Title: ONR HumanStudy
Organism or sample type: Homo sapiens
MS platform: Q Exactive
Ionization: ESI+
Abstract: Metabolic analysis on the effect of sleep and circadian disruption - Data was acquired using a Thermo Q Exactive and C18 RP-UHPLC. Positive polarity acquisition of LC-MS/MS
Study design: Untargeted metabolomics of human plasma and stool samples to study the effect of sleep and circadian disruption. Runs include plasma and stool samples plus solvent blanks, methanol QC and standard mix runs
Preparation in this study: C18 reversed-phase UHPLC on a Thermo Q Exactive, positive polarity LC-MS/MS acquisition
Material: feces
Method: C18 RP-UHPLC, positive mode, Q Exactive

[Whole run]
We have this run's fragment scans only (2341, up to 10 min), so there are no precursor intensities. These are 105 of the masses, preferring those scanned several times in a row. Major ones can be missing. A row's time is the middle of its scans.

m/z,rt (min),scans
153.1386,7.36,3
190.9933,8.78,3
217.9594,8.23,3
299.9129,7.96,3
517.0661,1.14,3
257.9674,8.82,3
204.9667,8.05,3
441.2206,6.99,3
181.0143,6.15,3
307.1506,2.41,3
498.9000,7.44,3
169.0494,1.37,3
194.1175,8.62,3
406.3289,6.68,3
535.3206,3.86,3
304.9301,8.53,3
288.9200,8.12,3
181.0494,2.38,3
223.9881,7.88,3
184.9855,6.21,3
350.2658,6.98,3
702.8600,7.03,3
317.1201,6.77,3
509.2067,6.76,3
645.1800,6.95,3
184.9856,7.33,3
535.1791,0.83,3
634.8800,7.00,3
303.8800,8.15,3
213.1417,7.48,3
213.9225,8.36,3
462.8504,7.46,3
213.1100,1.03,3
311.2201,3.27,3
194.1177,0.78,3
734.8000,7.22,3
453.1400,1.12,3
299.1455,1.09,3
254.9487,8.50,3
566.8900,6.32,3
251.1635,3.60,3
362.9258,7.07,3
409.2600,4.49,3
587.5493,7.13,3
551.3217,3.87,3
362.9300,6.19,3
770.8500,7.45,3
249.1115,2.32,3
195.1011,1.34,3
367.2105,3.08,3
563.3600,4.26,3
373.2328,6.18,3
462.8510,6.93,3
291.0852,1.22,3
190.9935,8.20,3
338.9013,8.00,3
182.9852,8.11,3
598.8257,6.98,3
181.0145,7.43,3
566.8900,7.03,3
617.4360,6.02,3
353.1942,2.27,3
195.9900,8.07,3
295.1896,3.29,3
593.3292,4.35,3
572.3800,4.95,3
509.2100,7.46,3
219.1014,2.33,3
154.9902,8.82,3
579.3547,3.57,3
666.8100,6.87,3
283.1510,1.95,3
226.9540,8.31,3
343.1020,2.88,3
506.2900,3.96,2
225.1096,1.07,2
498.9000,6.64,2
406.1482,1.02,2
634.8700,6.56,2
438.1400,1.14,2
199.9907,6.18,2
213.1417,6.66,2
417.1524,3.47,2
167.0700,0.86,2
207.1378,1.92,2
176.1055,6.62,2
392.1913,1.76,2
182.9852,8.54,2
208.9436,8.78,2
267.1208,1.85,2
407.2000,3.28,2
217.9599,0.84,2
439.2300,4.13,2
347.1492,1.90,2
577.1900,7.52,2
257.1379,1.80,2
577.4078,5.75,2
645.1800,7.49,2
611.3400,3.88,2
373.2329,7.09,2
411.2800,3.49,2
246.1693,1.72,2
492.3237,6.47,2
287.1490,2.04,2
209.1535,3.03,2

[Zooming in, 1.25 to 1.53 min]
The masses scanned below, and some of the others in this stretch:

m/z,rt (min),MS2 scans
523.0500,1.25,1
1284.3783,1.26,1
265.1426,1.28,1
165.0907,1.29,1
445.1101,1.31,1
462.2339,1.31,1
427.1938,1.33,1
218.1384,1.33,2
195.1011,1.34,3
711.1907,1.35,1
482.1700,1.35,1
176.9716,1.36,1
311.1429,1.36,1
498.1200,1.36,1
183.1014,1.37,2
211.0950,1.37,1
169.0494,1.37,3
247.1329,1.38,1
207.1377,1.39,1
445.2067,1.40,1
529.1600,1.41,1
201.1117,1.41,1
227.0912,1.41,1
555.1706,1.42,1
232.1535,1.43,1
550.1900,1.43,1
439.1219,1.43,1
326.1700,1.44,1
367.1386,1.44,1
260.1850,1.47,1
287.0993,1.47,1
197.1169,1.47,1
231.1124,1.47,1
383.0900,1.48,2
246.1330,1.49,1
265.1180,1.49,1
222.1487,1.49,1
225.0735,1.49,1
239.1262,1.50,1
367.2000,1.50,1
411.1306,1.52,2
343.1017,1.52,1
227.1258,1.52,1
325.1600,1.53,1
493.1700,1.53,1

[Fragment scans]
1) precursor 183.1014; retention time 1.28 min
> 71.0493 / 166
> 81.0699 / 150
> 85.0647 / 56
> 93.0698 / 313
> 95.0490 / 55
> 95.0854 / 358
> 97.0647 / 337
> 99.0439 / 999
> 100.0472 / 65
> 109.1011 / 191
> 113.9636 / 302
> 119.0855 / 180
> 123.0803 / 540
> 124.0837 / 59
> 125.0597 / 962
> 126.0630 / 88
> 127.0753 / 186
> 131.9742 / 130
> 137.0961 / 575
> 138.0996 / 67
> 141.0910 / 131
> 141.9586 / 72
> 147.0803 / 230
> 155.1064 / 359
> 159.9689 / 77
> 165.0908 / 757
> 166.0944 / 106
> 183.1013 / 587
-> Peaks explained: 165.0908 C10H13O2+, 137.0961 C9H13O+, 125.0597 C7H9O2+, 99.0439 C5H7O2+. Ion formula C10H15O3+; adduct and structure open.

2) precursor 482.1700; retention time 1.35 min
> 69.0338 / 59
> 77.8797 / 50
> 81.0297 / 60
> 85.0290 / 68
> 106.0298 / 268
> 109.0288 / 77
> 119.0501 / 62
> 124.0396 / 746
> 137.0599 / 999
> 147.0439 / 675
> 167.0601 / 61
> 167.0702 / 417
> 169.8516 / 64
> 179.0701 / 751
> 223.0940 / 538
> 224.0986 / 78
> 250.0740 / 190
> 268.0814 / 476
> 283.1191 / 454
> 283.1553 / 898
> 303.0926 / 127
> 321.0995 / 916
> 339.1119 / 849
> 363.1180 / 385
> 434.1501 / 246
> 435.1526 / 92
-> Ion formula probably C22H28NO11+. A better scan would help confirm this.
Ranked candidates for C22H27NO11 [M+H]+: COc1cc(C(O)C(O)CO)ccc1OC1OC(COC(=O)c2cccnc2)C(O)C(O)C1O (in silico) (0.13); other (0.87)

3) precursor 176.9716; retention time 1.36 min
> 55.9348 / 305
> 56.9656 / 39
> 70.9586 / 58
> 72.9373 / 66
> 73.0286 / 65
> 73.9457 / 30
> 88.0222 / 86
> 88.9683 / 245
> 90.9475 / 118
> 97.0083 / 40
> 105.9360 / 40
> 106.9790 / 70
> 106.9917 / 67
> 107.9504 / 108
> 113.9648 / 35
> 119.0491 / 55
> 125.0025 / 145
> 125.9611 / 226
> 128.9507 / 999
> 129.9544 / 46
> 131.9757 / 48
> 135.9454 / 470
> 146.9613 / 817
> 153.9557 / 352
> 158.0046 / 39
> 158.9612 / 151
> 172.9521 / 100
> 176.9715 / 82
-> Likely inorganic or metal-containing ion.

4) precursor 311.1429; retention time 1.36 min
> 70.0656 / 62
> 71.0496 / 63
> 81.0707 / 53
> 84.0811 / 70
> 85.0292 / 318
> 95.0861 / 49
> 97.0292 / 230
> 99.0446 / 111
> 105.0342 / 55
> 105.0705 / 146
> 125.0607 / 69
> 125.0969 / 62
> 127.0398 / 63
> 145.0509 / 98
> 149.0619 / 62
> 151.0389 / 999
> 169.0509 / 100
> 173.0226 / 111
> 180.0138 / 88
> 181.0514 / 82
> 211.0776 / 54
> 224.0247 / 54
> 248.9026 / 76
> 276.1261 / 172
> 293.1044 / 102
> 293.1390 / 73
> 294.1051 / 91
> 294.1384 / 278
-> Low-mass fragments fit 125.0607 C7H9O2+, 105.0705 C8H9+, 85.0292 C4H5O2+, 84.0811 C5H10N+, 70.0656 C4H8N+.

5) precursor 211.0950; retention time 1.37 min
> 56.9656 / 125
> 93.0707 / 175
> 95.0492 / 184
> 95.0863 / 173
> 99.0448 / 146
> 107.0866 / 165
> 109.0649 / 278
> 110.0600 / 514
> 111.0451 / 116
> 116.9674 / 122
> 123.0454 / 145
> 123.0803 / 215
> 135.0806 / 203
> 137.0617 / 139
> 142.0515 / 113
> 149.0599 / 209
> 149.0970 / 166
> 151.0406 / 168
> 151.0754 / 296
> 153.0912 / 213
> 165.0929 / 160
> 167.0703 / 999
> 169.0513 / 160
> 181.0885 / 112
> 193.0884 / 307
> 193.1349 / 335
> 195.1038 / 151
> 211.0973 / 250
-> Mass differences fit C2H4O2 to 151.0754. Assigned ions: 167.0703 C9H11O3+, 153.0912 C9H13O2+, 151.0754 C9H11O2+, 149.0599 C9H9O2+, 109.0649 C7H9O+, 95.0492 C6H7O+. Ion formula probably C11H15O4+.

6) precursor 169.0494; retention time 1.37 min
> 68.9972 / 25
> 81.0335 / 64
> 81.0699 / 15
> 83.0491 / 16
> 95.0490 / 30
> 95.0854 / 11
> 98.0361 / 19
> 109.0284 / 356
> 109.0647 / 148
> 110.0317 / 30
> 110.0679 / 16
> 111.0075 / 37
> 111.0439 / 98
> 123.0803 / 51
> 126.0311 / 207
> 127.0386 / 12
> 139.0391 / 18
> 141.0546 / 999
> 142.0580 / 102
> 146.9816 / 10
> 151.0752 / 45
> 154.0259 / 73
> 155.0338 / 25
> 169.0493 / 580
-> Mass differences fit CO to 141.0546, C2H4O2 to 109.0284. Assigned product ions: 141.0546 C7H9O3+, 111.0439 C6H7O2+, 109.0284 C6H5O2+, 81.0335 C5H5O+. Likely formula C8H8O4 ([M+H]+, ion C8H9O4+).

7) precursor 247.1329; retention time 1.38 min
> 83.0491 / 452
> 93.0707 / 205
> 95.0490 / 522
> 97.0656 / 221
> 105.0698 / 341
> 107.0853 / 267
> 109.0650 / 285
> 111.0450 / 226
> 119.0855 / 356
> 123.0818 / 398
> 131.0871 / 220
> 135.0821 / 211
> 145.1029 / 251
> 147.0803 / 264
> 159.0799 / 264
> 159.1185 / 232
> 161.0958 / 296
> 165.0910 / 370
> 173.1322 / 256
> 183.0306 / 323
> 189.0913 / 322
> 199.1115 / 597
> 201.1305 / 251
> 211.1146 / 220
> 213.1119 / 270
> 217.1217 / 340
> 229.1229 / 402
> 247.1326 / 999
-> Assigned product ions: 229.1229 C15H17O2+, 199.1115 C14H15O+, 95.0490 C6H7O+, 83.0491 C5H7O+. Ion formula C15H19O3+; adduct and structure open.

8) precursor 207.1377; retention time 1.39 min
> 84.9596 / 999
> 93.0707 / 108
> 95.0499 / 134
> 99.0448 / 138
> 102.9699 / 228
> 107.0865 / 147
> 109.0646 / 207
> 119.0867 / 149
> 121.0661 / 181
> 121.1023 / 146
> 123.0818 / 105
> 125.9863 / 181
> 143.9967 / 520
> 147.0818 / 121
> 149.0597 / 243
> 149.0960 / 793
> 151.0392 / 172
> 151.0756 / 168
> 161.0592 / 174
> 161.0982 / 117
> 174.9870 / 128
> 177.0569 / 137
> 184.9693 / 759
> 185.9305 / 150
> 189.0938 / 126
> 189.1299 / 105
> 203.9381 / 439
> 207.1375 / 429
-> Mass differences fit C4H8 to 151.0756. Fragments: 151.0756 C9H11O2+, 149.0597 C9H9O2+, 121.0661 C8H9O+, 109.0646 C7H9O+. Likely formula C13H18O2 ([M+H]+, ion C13H19O2+). Much of the strong signal is not assigned to this ion.

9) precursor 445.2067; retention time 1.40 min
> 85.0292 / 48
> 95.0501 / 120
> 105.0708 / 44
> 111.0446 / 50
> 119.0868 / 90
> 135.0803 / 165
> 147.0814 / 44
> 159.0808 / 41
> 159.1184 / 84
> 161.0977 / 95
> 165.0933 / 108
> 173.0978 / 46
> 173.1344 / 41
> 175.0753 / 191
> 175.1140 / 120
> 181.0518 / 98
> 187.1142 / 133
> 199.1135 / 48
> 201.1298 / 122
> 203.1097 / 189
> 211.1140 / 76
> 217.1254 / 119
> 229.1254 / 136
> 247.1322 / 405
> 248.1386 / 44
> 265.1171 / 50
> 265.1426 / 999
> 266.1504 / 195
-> Mass differences fit C6H12O6 to 265.1426. Likely formula C21H32O10 ([M+H]+, ion C21H33O10+). Likely class: Prenol lipids. A better scan would help confirm this.
Ranked candidates for C21H32O10 [M+H]+: dihydrophaseic acid 4-O-glucoside, CC(C=CC1(O)C2(C)COC1(C)CC(OC1OC(CO)C(O)C(O)C1O)C2)=CC(=O)O (0.42); CC1C2(OC3OC(CO)C(O)C(O)C3O)CC34CC(=O)OC3(CC(O)C4C)C1(C)CO2 (0.04); other (0.54)

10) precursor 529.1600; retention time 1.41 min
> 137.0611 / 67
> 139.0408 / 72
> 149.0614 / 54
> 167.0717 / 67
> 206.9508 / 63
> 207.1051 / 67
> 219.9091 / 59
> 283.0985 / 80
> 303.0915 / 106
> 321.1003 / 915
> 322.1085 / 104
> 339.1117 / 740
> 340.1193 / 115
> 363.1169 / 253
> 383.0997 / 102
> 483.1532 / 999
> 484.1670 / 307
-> Mass differences fit CH2O2 to 483.1532, C6H10O4 to 383.0997. Formula candidates: C29H25N2O8+, score 0.48.

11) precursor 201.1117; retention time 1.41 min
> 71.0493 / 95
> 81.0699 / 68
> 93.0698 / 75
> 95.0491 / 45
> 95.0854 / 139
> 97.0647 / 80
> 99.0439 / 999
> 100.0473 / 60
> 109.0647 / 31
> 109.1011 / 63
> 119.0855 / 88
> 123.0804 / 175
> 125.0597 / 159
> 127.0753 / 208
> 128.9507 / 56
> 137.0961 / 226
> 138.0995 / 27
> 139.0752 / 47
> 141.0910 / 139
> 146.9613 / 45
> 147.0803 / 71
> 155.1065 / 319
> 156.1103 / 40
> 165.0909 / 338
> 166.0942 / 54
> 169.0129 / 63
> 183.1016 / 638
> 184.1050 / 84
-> Ion formula C10H17O4+; adduct and structure open.

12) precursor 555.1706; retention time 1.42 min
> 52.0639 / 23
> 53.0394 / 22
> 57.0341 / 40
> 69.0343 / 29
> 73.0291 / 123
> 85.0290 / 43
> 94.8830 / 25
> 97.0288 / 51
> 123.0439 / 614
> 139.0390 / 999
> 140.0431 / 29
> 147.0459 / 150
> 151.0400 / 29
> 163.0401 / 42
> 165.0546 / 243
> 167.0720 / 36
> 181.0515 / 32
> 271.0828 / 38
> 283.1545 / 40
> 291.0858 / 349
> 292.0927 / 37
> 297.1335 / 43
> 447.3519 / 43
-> Fragment formulas: 291.0858 C15H15O6+, 165.0546 C9H9O3+, 139.0390 C7H7O3+, 123.0439 C7H7O2+. Likely formula C25H30O14 ([M+H]+, ion C25H31O14+). Likely class: Flavonoids.

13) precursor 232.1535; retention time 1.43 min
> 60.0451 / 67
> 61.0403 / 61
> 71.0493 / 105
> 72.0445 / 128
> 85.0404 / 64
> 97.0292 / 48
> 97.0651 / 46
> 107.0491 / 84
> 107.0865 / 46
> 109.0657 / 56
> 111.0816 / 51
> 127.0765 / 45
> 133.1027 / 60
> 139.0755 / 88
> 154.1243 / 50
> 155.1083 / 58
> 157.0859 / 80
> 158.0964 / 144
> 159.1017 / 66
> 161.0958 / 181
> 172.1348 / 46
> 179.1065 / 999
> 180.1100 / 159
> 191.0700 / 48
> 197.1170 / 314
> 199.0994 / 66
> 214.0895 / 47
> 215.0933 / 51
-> Assigned ions: 197.1170 C11H17O3+, 179.1065 C11H15O2+, 161.0958 C11H13O+. Likely formula C11H18O4 ([M+NH4]+, ion C11H22NO4+).

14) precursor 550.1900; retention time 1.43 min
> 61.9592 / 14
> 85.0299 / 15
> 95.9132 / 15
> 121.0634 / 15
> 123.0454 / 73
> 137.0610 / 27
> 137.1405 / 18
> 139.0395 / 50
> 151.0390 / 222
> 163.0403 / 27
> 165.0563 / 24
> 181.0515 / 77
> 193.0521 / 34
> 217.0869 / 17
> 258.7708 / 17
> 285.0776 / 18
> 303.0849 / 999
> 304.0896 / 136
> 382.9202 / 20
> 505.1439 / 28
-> Formula candidates: C26H32NO12+, score 0.30.

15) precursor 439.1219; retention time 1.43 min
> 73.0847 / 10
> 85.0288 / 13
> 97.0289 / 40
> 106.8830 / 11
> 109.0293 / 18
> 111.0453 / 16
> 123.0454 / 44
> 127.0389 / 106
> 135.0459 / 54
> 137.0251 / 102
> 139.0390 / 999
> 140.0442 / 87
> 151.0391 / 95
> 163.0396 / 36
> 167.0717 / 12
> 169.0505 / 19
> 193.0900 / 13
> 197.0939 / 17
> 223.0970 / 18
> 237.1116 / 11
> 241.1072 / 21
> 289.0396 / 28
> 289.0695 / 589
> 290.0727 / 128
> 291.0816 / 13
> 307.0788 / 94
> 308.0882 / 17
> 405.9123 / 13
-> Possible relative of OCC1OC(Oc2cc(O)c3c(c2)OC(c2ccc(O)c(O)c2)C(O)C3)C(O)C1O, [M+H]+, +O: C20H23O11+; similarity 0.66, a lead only.

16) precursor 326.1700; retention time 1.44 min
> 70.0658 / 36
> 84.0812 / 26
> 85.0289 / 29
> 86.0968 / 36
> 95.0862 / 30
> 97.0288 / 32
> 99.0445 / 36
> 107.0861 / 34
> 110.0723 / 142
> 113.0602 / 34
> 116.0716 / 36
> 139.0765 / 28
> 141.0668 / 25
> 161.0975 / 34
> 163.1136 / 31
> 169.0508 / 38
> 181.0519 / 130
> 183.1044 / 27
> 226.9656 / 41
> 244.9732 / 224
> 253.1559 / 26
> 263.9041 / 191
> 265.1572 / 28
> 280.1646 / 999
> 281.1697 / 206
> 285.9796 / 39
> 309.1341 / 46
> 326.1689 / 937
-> Mass differences fit CH2O2 to 280.1646. Ion formula probably C15H24N3O5+. A better scan would help confirm this.

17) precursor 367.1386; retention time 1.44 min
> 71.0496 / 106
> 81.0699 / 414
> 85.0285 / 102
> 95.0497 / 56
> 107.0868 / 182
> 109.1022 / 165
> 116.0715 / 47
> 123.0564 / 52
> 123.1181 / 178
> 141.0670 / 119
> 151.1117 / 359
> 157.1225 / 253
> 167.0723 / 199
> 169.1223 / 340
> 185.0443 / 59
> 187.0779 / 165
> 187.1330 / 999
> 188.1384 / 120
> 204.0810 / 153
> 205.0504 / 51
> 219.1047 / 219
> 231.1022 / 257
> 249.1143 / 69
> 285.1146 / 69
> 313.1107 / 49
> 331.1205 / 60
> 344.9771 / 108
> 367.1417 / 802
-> Mass differences fit C6H12O6 to 187.0779. Likely formula C18H22O8 ([M+H]+, ion C18H23O8+). A better scan would help confirm this.

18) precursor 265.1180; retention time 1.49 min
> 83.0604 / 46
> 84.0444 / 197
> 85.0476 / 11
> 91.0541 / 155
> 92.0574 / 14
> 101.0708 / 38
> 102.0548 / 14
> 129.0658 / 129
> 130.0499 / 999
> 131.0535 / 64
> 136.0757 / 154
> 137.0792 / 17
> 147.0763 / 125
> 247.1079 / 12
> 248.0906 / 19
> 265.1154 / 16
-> Assigned ions: 147.0763 C5H11N2O3+, 136.0757 C8H10NO+, 130.0499 C5H8NO3+, 129.0658 C5H9N2O2+, 91.0541 C7H7+, 84.0444 C4H6NO+. [M+H]+ of Phenylacetylglutamine (C13H16N2O4); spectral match. NC(=O)CCC(NC(=O)Cc1ccccc1)C(=O)O

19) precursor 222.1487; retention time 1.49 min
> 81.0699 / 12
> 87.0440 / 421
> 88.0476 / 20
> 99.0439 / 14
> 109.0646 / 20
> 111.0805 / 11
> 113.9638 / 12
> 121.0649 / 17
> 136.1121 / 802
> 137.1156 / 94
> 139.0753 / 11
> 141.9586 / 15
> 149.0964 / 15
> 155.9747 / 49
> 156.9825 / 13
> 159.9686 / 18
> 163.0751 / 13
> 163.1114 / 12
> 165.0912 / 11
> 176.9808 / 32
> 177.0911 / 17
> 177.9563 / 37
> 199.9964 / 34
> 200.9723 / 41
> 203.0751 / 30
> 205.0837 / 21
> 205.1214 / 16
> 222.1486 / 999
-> Ion formula C13H20NO2+; adduct and structure open.

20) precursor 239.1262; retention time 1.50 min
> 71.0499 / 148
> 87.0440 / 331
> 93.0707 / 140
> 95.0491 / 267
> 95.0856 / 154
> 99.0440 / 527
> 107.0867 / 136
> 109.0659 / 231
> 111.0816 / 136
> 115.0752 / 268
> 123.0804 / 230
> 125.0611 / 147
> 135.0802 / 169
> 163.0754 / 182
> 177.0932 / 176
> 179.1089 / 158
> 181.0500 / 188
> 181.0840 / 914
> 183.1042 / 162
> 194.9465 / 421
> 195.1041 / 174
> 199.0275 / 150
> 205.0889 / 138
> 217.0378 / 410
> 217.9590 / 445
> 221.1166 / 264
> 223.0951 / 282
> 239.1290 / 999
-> Mass differences fit H2O to 221.1166. Low-mass fragments fit 111.0816 C7H11O+, 95.0856 C7H11+, 87.0440 C4H7O2+.

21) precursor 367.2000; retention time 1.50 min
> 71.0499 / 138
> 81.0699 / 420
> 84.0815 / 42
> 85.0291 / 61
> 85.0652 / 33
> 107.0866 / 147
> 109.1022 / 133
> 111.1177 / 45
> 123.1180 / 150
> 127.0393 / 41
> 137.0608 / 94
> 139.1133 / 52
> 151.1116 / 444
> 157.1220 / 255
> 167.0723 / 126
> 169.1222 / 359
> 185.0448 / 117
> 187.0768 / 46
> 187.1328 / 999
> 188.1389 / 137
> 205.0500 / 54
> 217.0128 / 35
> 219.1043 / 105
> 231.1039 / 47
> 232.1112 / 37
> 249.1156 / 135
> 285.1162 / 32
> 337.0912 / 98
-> Fragment formulas: 187.1328 C10H19O3+, 169.1222 C10H17O2+, 151.1116 C10H15O+, 81.0699 C6H9+. Ion formula probably C22H27N2O3+.

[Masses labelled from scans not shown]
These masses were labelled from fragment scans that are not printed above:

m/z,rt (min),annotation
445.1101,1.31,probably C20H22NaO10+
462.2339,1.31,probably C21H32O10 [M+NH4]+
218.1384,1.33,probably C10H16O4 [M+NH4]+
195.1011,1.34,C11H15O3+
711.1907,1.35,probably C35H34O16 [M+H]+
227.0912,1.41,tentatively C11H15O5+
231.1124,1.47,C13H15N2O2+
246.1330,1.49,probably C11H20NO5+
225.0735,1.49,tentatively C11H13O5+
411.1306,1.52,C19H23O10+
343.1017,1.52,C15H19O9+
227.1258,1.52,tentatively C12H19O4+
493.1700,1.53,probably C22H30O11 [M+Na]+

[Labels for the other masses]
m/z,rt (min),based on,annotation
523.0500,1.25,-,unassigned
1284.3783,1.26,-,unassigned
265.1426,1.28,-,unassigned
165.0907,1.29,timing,probably [M+H-2H2O]+ of the molecule that gives 218.1384 (C10H16O4)
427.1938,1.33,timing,probably [M+H-H2O]+ of the molecule that gives 445.2067 (C21H32O10)
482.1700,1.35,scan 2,tentatively C22H28NO11+
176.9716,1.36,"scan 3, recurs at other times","probably an inorganic or metal-containing ion (perhaps background, or a peak's tail)"
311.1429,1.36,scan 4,unassigned
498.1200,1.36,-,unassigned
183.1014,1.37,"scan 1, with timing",probably [M+H-H2O]+ of the molecule that gives 218.1384 (C10H16O4)
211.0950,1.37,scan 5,tentatively C11H15O4+
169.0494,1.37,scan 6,probably C8H8O4 [M+H]+
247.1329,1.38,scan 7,C15H19O3+
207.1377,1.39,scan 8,probably C13H18O2 [M+H]+ (the spectrum may be mixed)
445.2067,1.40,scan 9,probably C21H32O10 [M+H]+
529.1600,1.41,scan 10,unassigned
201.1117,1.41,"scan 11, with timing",probably [M+H]+ of the molecule that gives 218.1384 (C10H16O4)
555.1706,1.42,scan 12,probably C25H30O14 [M+H]+
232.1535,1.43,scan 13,probably C11H18O4 [M+NH4]+
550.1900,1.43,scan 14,unassigned
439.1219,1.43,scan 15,unassigned
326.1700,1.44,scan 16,tentatively C15H24N3O5+
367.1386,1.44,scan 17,probably C18H22O8 [M+H]+
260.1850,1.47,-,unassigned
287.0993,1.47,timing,probably [M+Na]+ of the molecule that gives 265.1180 (putatively Phenylacetylglutamine)
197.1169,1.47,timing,probably [M+H-H2O]+ of the molecule that gives 232.1535 (C11H18O4)
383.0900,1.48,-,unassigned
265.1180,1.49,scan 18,"putatively Phenylacetylglutamine, C13H16N2O4 [M+H]+"
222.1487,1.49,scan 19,C13H20NO2+
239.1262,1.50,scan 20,unassigned
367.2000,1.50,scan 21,tentatively C22H27N2O3+
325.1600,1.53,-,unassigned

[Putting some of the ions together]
- At 1.33 min, 4 masses probably come from one molecule, C10H16O4: 218.1384 [M+NH4]+, 201.1117 [M+H]+, 183.1014 [M+H-H2O]+ and 165.0907 [M+H-2H2O]+.
- At 1.40 min, 2 masses probably come from one molecule, C21H32O10: 445.2067 [M+H]+ and 427.1938 [M+H-H2O]+.
- At 1.43 min, 2 masses probably come from one molecule, C11H18O4: 232.1535 [M+NH4]+ and 197.1169 [M+H-H2O]+.
- At 1.49 min, 2 masses probably come from one molecule, putatively Phenylacetylglutamine (C13H16N2O4): 265.1180 [M+H]+ and 287.0993 [M+Na]+.